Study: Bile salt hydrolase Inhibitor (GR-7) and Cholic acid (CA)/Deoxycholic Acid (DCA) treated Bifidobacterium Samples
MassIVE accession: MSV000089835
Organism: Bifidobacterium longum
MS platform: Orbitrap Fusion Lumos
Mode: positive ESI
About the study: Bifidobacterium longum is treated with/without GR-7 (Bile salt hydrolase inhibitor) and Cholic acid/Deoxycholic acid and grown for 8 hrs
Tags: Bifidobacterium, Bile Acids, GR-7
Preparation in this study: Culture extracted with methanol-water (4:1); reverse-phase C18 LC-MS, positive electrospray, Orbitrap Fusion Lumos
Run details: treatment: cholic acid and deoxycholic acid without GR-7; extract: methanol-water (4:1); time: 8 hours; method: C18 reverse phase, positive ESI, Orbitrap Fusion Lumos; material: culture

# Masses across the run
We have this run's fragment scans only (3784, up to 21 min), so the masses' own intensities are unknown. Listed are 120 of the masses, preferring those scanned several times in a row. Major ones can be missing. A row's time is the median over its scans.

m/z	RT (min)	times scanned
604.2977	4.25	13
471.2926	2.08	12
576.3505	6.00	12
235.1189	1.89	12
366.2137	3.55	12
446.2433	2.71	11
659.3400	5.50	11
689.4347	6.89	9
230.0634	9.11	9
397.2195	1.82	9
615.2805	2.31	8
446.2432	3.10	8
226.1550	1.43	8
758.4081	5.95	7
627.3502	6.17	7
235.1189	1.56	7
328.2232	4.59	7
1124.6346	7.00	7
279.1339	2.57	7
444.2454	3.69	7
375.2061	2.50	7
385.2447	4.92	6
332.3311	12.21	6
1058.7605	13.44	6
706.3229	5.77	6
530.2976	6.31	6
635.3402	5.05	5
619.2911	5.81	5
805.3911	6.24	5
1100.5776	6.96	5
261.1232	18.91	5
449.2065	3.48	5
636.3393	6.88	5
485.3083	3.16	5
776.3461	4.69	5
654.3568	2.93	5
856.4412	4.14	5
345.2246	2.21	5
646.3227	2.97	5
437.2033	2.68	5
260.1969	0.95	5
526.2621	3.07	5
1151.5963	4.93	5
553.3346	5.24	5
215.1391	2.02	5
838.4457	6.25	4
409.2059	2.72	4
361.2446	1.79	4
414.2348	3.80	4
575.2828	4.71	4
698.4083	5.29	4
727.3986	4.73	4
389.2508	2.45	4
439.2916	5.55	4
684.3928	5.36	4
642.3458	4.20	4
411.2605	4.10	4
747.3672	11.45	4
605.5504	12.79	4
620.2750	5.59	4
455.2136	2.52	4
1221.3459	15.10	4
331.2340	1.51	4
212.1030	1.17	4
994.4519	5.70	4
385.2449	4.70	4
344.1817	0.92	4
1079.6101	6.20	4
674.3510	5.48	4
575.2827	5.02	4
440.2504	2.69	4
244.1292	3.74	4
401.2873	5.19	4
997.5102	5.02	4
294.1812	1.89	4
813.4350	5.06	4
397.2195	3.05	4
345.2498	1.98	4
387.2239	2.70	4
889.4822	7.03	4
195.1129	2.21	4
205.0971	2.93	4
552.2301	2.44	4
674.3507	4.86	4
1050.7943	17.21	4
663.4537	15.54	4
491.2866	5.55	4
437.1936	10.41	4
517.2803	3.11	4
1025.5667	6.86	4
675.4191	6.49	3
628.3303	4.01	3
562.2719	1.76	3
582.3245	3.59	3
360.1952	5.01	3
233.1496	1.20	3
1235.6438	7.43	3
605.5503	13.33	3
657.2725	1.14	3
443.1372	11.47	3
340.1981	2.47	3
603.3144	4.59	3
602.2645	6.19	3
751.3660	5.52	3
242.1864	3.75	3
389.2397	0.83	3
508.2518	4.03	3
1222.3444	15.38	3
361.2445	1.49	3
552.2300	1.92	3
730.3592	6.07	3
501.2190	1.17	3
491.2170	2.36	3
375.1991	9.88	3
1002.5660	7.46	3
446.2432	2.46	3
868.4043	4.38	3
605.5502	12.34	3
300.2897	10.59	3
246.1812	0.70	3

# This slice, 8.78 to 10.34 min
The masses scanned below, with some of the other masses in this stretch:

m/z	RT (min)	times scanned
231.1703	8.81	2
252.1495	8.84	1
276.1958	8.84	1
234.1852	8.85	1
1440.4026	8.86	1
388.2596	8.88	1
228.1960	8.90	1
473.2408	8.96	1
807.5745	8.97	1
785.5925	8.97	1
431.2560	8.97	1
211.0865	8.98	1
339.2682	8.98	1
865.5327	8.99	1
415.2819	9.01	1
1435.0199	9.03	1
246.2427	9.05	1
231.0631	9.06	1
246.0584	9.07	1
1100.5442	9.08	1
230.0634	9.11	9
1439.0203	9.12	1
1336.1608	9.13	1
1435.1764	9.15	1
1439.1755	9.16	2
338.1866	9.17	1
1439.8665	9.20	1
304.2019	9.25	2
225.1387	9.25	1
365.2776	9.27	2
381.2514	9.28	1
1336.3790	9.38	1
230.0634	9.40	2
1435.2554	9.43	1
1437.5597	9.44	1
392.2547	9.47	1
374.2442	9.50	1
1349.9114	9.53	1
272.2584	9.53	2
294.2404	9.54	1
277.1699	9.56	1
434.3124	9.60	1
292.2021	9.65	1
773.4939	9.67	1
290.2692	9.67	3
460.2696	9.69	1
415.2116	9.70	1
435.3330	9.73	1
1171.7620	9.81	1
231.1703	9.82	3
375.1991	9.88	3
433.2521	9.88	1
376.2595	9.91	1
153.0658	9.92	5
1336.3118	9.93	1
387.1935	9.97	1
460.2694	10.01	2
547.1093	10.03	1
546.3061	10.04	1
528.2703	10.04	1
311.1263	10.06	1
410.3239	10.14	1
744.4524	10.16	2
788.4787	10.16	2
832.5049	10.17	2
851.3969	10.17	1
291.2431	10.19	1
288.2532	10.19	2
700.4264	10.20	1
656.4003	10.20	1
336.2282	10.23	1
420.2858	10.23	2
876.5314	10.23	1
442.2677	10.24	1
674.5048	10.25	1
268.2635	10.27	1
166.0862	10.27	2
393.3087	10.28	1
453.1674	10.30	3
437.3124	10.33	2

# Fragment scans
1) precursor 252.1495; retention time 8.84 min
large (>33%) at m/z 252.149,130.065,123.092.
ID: Ion C16H18N3+, likely [M+H]+ of C16H17N3; structure open. Likely class: Indoles and derivatives.
Peak assignments: 252.149 C16H18N3+ precursor; 130.065 C9H8N+; 123.092 C7H11N2+

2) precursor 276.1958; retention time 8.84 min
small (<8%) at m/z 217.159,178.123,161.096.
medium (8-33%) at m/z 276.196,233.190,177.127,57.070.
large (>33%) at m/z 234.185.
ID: Ion formula C17H26NO2+; adduct and structure open.
Peak assignments: 276.196 C17H26NO2+ precursor; 234.185 C15H24NO+; 233.190 C16H25O+; 217.159 C15H21O+; 178.123 C11H16NO+; 177.127 C12H17O+; 161.096 C11H13O+; 57.070 C4H9+

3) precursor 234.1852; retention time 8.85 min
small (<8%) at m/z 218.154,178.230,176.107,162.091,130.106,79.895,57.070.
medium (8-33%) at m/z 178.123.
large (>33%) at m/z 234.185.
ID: Ion formula C15H24NO+; adduct and structure open. Possibly formed in the source.
Peak assignments: 234.185 C15H24NO+ precursor; 218.154 C14H20NO+; 178.123 C11H16NO+; 176.107 C11H14NO+; 162.091 C10H12NO+; 57.070 C4H9+

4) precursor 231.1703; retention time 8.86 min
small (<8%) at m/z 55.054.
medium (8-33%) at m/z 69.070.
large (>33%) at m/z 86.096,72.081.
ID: [M+H]+ of C11H22N2O3; a weak lead is H-Ile-Val-OH, CCC(C)C(N)C(=O)NC(C(=O)O)C(C)C or something close to it. Likely class: Carboxylic acids and derivatives.
Chance of each structure for C11H22N2O3 [M+H]+: H-Ile-Val-OH, CCC(C)C(N)C(=O)NC(C(=O)O)C(C)C (28%); Leucylvaline, CC(C)CC(N)C(=O)NC(C(=O)O)C(C)C (6%); not listed (66%)
Peak assignments: 86.096 C5H12N+; 72.081 C4H10N+; 69.070 C5H9+; 55.054 C4H7+

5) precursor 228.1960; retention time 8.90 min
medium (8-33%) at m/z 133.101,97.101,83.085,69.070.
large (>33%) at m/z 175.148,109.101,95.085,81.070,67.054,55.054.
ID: Ion formula C13H26NO2+; adduct and structure open.
Peak assignments: 175.148 C13H19+; 133.101 C10H13+; 109.101 C8H13+; 97.101 C7H13+; 95.085 C7H11+; 83.085 C6H11+; 81.070 C6H9+; 69.070 C5H9+; 67.054 C5H7+; 55.054 C4H7+

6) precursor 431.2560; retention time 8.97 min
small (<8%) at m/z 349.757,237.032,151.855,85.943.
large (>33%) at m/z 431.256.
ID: Tentative composition C24H40KO4+. Another ion of the same compound would help confirm this.

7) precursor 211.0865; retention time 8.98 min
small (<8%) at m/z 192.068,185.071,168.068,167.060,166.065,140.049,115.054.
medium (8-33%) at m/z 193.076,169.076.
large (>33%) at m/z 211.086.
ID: 1-acetyl beta carboline, C13H10N2O, [M+H]+, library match (level 2). SMILES n1ccc2c([nH]c3ccccc32)c1C(C)=O. Compound class: Alkaloids and derivatives > Harmala alkaloids.
Peak assignments: 211.086 C13H11N2O+ precursor; 193.076 C13H9N2+; 192.068 C13H8N2+•; 185.071 C11H9N2O+; 169.076 C11H9N2+; 167.060 C11H7N2+; 166.065 C12H8N+

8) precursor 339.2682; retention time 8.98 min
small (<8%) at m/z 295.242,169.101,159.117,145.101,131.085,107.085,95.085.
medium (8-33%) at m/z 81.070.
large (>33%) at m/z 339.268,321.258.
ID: Tentative composition C24H35O+.
Peak assignments: 339.268 C24H35O+ precursor; 321.258 C24H33+; 295.242 C22H31+; 169.101 C13H13+; 159.117 C12H15+; 145.101 C11H13+; 131.085 C10H11+; 107.085 C8H11+; 95.085 C7H11+; 81.070 C6H9+

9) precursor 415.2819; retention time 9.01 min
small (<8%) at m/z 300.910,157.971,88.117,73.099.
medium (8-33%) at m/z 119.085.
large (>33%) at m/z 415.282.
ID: [M+Na]+ of C24H40O4; probably ChenoDeoxyCholic acid, CC(CCC(=O)O)C1CCC2C3C(O)CC4CC(O)CCC4(C)C3CCC12C or a near isomer. Likely class: Steroids and steroid derivatives. Another ion of the same compound would help confirm this.
Peak assignments: 415.282 C24H40NaO4+ precursor; 119.085 C9H11+

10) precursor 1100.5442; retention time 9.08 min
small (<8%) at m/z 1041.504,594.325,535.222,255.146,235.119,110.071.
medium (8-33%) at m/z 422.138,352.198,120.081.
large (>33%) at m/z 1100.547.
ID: Small ions: 120.081 C8H10N+, 110.071 C5H8N3+.

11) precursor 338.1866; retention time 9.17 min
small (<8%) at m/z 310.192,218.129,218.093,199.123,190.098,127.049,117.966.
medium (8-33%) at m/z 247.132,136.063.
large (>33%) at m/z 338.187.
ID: Ion C20H24N3O2+, likely [M+H]+ of C20H23N3O2; structure open.
Peak assignments: 338.187 C20H24N3O2+ precursor; 310.192 C19H24N3O+; 247.132 C13H17N3O2+•; 218.129 C12H16N3O+; 218.093 C11H12N3O2+; 199.123 C13H15N2+; 190.098 C10H12N3O+; 136.063 C7H8N2O+•

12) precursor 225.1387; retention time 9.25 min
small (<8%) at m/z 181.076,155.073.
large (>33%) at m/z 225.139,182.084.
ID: [M+H]+ of C15H16N2; a weak lead is 1-butyl-9H-pyrido[3,4-b]indole, CCCCc1nccc2c1[nH]c1ccccc12 or something close to it.
Peak assignments: 225.139 C15H17N2+ precursor; 182.084 C12H10N2+•; 181.076 C12H9N2+

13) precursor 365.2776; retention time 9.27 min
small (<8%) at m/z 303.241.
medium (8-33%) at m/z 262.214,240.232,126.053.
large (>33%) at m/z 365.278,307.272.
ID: Lauramidopropyl betaine, CCCCCCCCCCCC(=O)NCCC[N+](C)(C)CC(=O)[O-] or a close isomer (C19H38N2O3, [M+Na]+). Likely class: Carboxylic acids and derivatives.
Peak assignments: 365.278 C19H38N2NaO3+ precursor; 307.272 C17H36N2NaO+; 303.241 C17H32N2NaO+; 262.214 C15H29NNaO+; 240.232 C15H30NO+; 126.053 C4H9NNaO2+

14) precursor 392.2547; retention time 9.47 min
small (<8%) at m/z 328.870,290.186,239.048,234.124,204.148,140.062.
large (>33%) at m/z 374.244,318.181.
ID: Ion C21H34N3O4+, likely [M+H]+ of C21H33N3O4; structure open.
Peak assignments: 374.244 C21H32N3O3+; 318.181 C17H24N3O3+; 290.186 C16H24N3O2+; 234.124 C12H16N3O2+; 204.148 C12H18N3+

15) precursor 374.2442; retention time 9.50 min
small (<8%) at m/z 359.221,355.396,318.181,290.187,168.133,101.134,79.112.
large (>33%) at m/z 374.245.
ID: Tentative composition C21H32N3O3+. Another ion of the same compound would help confirm this.
Peak assignments: 374.245 C21H32N3O3+ precursor; 359.221 C20H29N3O3+•; 318.181 C17H24N3O3+; 290.187 C16H24N3O2+

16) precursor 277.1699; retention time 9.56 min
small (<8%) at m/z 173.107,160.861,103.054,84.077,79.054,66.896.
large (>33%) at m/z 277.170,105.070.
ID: Ion formula C19H21N2+; adduct and structure open.
Peak assignments: 277.170 C19H21N2+ precursor; 173.107 C11H13N2+; 105.070 C8H9+; 103.054 C8H7+; 79.054 C6H7+

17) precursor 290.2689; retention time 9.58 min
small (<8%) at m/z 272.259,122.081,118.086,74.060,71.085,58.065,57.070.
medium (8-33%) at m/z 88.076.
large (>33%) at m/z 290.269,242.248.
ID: Ion formula C16H36NO3+; adduct and structure open. Likely class: Organonitrogen compounds.
Peak assignments: 290.269 C16H36NO3+ precursor; 272.259 C16H34NO2+; 242.248 C15H32NO+; 122.081 C4H12NO3+; 118.086 C5H12NO2+; 88.076 C4H10NO+; 74.060 C3H8NO+; 71.085 C5H11+; 58.065 C3H8N+; 57.070 C4H9+

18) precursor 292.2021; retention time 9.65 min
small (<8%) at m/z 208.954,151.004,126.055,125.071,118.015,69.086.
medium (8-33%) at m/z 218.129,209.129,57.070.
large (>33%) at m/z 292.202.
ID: Ion C16H26N3O2+, likely [M+H]+ of C16H25N3O2; structure open. Likely class: Organonitrogen compounds.
Peak assignments: 292.202 C16H26N3O2+ precursor; 218.129 C12H16N3O+; 209.129 C11H17N2O2+; 126.055 C6H8NO2+; 125.071 C6H9N2O+; 57.070 C4H9+

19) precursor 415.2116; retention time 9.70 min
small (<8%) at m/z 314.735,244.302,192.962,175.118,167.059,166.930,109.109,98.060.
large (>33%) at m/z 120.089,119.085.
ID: Tentative composition C24H31O6+.
Peak assignments: 119.085 C9H11+

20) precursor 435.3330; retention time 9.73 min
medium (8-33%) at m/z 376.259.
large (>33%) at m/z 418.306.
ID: Tentative composition C24H43N4O3+.
Peak assignments: 418.306 C24H40N3O3+; 376.259 C21H34N3O3+

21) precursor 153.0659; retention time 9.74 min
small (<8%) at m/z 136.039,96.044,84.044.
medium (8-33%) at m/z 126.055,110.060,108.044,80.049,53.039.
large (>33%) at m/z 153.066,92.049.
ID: [M+H]+ of C7H8N2O2; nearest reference n1(C)ccc(=O)c(C(=N)O)c1, or a close isomer.
Peak assignments: 153.066 C7H9N2O2+ precursor; 136.039 C7H6NO2+; 108.044 C6H6NO+; 92.049 C6H6N+; 84.044 C4H6NO+; 80.049 C5H6N+; 53.039 C4H5+

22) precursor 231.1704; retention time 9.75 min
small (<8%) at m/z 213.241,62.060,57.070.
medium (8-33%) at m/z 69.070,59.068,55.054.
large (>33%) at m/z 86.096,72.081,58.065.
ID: [M+H]+ of C11H22N2O3; a weak lead is ValylIsoleucine, CCC(C)C(NC(=O)C(N)C(C)C)C(=O)O or something close to it. Likely class: Carboxylic acids and derivatives.
Peak assignments: 86.096 C5H12N+; 72.081 C4H10N+; 69.070 C5H9+; 62.060 C2H8NO+; 58.065 C3H8N+; 57.070 C4H9+; 55.054 C4H7+

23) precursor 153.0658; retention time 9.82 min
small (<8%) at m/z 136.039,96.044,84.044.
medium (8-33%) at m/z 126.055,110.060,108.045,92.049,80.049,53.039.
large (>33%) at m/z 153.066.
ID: N1-Methyl-2-pyridone-5-carboxamide, Cn1cc(C(N)=O)ccc1=O or a close isomer (C7H8N2O2, [M+H]+). Likely class: Pyridines and derivatives.
Chance of each structure for C7H8N2O2 [M+H]+: N1-Methyl-2-pyridone-5-carboxamide, Cn1cc(C(N)=O)ccc1=O (48%); not listed (52%)
Peak assignments: 153.066 C7H9N2O2+ precursor; 136.039 C7H6NO2+; 126.055 C6H8NO2+; 110.060 C6H8NO+; 108.045 C6H6NO+; 96.044 C5H6NO+; 92.049 C6H6N+; 84.044 C4H6NO+; 80.049 C5H6N+; 53.039 C4H5+

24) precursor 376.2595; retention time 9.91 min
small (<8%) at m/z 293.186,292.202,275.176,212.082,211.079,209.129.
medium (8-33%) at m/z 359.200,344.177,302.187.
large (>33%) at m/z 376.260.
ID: Tentative composition C21H34N3O3+.

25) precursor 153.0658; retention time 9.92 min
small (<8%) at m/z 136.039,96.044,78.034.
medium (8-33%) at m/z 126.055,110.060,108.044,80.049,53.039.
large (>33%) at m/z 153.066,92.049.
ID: Level 3: C7H8N2O2 | [M+H]+ | Cn1ccc(=O)c(C(=N)O)c1 or isomer. (Organoheterocyclic compounds / Pyridines and derivatives).
Peak assignments: 153.066 C7H9N2O2+ precursor; 136.039 C7H6NO2+; 108.044 C6H6NO+; 92.049 C6H6N+; 80.049 C5H6N+; 78.034 C5H4N+; 53.039 C4H5+

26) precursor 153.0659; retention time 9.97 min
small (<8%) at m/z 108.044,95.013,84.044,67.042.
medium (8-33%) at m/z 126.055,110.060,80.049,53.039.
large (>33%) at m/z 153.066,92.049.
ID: Level 3: C7H8N2O2 | [M+H]+ | Cn1ccc(=O)c(C(=N)O)c1 or isomer. Class: Organoheterocyclic compounds > Pyridines and derivatives.
Peak assignments: 153.066 C7H9N2O2+ precursor; 108.044 C6H6NO+; 95.013 C5H3O2+; 92.049 C6H6N+; 84.044 C4H6NO+; 80.049 C5H6N+; 53.039 C4H5+

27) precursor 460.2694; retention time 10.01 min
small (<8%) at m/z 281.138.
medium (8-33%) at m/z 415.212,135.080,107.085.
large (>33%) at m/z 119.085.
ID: Candidate ion formulas, none certain: C26H38NO6+ 0.90. Assuming C26H38NO6+: fragments: 415.212 C24H31O6+, 281.138 C15H21O5+, 135.080 C9H11O+, 119.085 C9H11+, 107.085 C8H11+. Neutral losses: C2H7N to 415.212.

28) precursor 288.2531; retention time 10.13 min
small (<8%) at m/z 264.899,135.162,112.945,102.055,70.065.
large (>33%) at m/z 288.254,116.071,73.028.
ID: Ion formula C16H34NO3+; adduct and structure open.
Peak assignments: 288.254 C16H34NO3+ precursor; 116.071 C5H10NO2+; 102.055 C4H8NO2+; 73.028 C3H5O2+; 70.065 C4H8N+

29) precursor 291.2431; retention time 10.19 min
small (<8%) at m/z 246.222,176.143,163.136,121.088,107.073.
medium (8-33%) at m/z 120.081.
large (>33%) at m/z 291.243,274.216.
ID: Ion C18H31N2O+, likely [M+H]+ of C18H30N2O; structure open. Likely class: Pyridines and derivatives.
Peak assignments: 291.243 C18H31N2O+ precursor; 274.216 C18H28NO+; 246.222 C17H28N+; 176.143 C12H18N+; 120.081 C8H10N+; 107.073 C7H9N+•

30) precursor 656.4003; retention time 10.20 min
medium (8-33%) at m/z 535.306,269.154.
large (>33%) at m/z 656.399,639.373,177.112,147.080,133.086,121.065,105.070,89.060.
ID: Ion formula C34H58NO11+; adduct and structure open.
Peak assignments: 656.399 C34H58NO11+ precursor; 639.373 C34H55O11+; 269.154 C18H21O2+; 177.112 C8H17O4+; 147.080 C10H11O+; 133.086 C6H13O3+; 121.065 C8H9O+; 105.070 C8H9+; 89.060 C4H9O2+

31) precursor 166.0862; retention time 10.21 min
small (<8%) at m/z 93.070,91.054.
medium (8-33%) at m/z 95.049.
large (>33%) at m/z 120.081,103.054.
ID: Neutral formula C9H11NO2 ([M+H]+); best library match Phenylalanine, SMILES C(N)(Cc1ccccc1)C(=O)O. No standard was run, so an isomer is possible.
Peak assignments: 120.081 C8H10N+ phenylalanine immonium; 103.054 C8H7+; 95.049 C6H7O+; 93.070 C7H9+ (piece *Cc1ccccc1); 91.054 C7H7+ benzyl/tropylium

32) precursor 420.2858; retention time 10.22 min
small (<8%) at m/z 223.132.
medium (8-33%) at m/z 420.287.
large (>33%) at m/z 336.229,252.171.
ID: Tentative composition C23H38N3O4+.
Peak assignments: 420.287 C23H38N3O4+ precursor; 336.229 C18H30N3O3+; 252.171 C13H22N3O2+

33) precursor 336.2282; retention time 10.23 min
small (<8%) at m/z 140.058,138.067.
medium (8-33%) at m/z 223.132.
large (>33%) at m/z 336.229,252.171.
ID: Candidate ion formulas, none certain: C18H30N3O3+ 0.43.

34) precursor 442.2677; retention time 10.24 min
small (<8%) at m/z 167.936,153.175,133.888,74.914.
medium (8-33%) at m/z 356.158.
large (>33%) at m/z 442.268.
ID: Tentative composition C23H37N3NaO4+. Another ion of the same compound would help confirm this.
Peak assignments: 442.268 C23H37N3NaO4+ precursor; 356.158 C17H23N3NaO4+

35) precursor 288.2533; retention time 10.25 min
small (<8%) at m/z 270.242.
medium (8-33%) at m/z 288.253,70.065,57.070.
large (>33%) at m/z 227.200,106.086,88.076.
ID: Putatively Lauryl diethanolamide (C16H33NO3, [M+H]+): CCCCCCCCCCCC(=O)N(CCO)CCO The spectrum does not place double bonds or branches. Class: Lipids and lipid-like molecules > Fatty Acyls.
Peak assignments: 288.253 C16H34NO3+ precursor; 270.242 C16H32NO2+; 227.200 C14H27O2+; 106.086 C4H12NO2+; 88.076 C4H10NO+; 70.065 C4H8N+; 57.070 C4H9+

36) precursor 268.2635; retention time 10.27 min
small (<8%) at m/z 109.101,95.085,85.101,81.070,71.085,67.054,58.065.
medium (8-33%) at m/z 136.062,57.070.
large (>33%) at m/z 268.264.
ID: Ion formula C17H34NO+; adduct and structure open.
Peak assignments: 268.264 C17H34NO+ precursor; 109.101 C8H13+; 95.085 C7H11+; 85.101 C6H13+; 81.070 C6H9+; 71.085 C5H11+; 67.054 C5H7+; 58.065 C3H8N+; 57.070 C4H9+

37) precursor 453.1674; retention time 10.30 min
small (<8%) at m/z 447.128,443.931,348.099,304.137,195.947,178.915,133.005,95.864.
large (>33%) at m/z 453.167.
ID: Tentative composition C24H30KO6+. Another ion of the same compound would help confirm this.

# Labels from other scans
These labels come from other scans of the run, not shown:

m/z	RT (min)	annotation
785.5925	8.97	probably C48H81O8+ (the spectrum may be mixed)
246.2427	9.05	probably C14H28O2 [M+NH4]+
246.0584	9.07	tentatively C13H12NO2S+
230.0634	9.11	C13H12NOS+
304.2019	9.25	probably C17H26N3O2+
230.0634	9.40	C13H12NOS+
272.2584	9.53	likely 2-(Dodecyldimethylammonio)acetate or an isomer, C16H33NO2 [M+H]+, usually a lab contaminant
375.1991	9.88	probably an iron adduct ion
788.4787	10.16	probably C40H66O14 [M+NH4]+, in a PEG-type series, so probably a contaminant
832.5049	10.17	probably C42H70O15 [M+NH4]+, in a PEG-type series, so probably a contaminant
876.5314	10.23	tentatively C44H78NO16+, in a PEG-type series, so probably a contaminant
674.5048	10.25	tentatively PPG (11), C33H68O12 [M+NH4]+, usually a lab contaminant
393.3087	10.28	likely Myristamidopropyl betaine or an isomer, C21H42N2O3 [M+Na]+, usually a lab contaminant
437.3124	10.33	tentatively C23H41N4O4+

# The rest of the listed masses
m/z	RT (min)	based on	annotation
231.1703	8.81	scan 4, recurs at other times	tentatively H-Ile-Val-OH or an isomer, C11H22N2O3 [M+H]+ (perhaps background, or a peak's tail)
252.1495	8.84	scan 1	probably C16H17N3 [M+H]+
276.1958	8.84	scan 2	C17H26NO2+
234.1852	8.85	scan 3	C15H24NO+
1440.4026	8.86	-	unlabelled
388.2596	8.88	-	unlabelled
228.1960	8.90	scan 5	C13H26NO2+
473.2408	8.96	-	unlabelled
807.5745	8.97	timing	probably [2M+Na]+ of the molecule that gives 415.2819 (likely ChenoDeoxyCholic acid or an isomer)
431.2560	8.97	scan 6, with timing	probably [M+K]+ of the molecule that gives 415.2819 (likely ChenoDeoxyCholic acid or an isomer)
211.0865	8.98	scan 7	putatively 1-acetyl beta carboline, C13H10N2O [M+H]+
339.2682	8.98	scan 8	tentatively C24H35O+
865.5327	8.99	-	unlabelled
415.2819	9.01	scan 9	likely ChenoDeoxyCholic acid or an isomer, C24H40O4 [M+Na]+
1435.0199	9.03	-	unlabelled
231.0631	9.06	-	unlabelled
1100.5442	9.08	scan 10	unlabelled
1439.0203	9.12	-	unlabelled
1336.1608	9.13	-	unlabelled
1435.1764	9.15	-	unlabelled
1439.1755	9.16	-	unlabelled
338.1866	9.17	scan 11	probably C20H23N3O2 [M+H]+
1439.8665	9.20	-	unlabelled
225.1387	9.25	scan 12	tentatively 1-butyl-9H-pyrido[3,4-b]indole or an isomer, C15H16N2 [M+H]+
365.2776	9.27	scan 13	Lauramidopropyl betaine or an isomer, C19H38N2O3 [M+Na]+, usually a lab contaminant
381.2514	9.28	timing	probably [M+K]+ of the molecule that gives 365.2776 (Lauramidopropyl betaine or an isomer), usually a lab contaminant
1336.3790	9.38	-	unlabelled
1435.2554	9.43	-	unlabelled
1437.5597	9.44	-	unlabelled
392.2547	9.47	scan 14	probably C21H33N3O4 [M+H]+
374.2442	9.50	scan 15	tentatively C21H32N3O3+
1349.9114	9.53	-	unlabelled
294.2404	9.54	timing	probably [M+Na]+ of the molecule that gives 272.2584 (likely 2-(Dodecyldimethylammonio)acetate or an isomer), usually a lab contaminant
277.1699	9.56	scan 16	C19H21N2+
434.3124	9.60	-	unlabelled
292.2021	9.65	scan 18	probably C16H25N3O2 [M+H]+
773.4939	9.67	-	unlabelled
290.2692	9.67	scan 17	C16H36NO3+
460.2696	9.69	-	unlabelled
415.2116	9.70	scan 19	tentatively C24H31O6+
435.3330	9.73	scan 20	tentatively C24H43N4O3+
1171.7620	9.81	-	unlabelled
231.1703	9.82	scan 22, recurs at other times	tentatively ValylIsoleucine or an isomer, C11H22N2O3 [M+H]+ (perhaps background, or a peak's tail)
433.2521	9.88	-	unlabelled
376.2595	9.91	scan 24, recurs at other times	tentatively C21H34N3O3+ (perhaps background, or a peak's tail)
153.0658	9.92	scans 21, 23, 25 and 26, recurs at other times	N1-Methyl-2-pyridone-5-carboxamide or an isomer, C7H8N2O2 [M+H]+ (perhaps background, or a peak's tail)
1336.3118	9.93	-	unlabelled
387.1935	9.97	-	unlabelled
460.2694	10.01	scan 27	unlabelled
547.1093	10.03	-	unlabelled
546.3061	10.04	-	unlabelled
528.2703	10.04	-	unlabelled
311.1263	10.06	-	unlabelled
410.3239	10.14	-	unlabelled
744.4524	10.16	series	likely a PEG-type polymer or detergent, one of a series 44.026 Da apart in neutral mass
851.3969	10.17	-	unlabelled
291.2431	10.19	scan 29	probably C18H30N2O [M+H]+
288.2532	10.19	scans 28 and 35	putatively Lauryl diethanolamide or an isomer, C16H33NO3 [M+H]+, usually a lab contaminant
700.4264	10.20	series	likely a PEG-type polymer or detergent, one of a series 44.026 Da apart in neutral mass
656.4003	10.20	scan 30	C34H58NO11+, in a PEG-type series, so probably a contaminant
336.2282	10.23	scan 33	unlabelled
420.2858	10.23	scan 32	tentatively C23H38N3O4+
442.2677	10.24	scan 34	tentatively C23H37N3NaO4+
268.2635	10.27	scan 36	C17H34NO+
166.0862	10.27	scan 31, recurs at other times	putatively Phenylalanine, C9H11NO2 [M+H]+ (perhaps background, or a peak's tail)
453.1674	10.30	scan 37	tentatively C24H30KO6+

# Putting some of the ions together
- At 9.01 min, 3 masses probably come from one molecule, likely ChenoDeoxyCholic acid or an isomer (C24H40O4): 415.2819 [M+Na]+, 431.2560 [M+K]+ and 807.5745 [2M+Na]+.
- At 9.27 min, 2 masses probably come from one molecule, Lauramidopropyl betaine or an isomer (C19H38N2O3), usually a lab contaminant: 365.2776 [M+Na]+ and 381.2514 [M+K]+.
- At 9.53 min, 2 masses probably come from one molecule, likely 2-(Dodecyldimethylammonio)acetate or an isomer (C16H33NO2), usually a lab contaminant: 272.2584 [M+H]+ and 294.2404 [M+Na]+.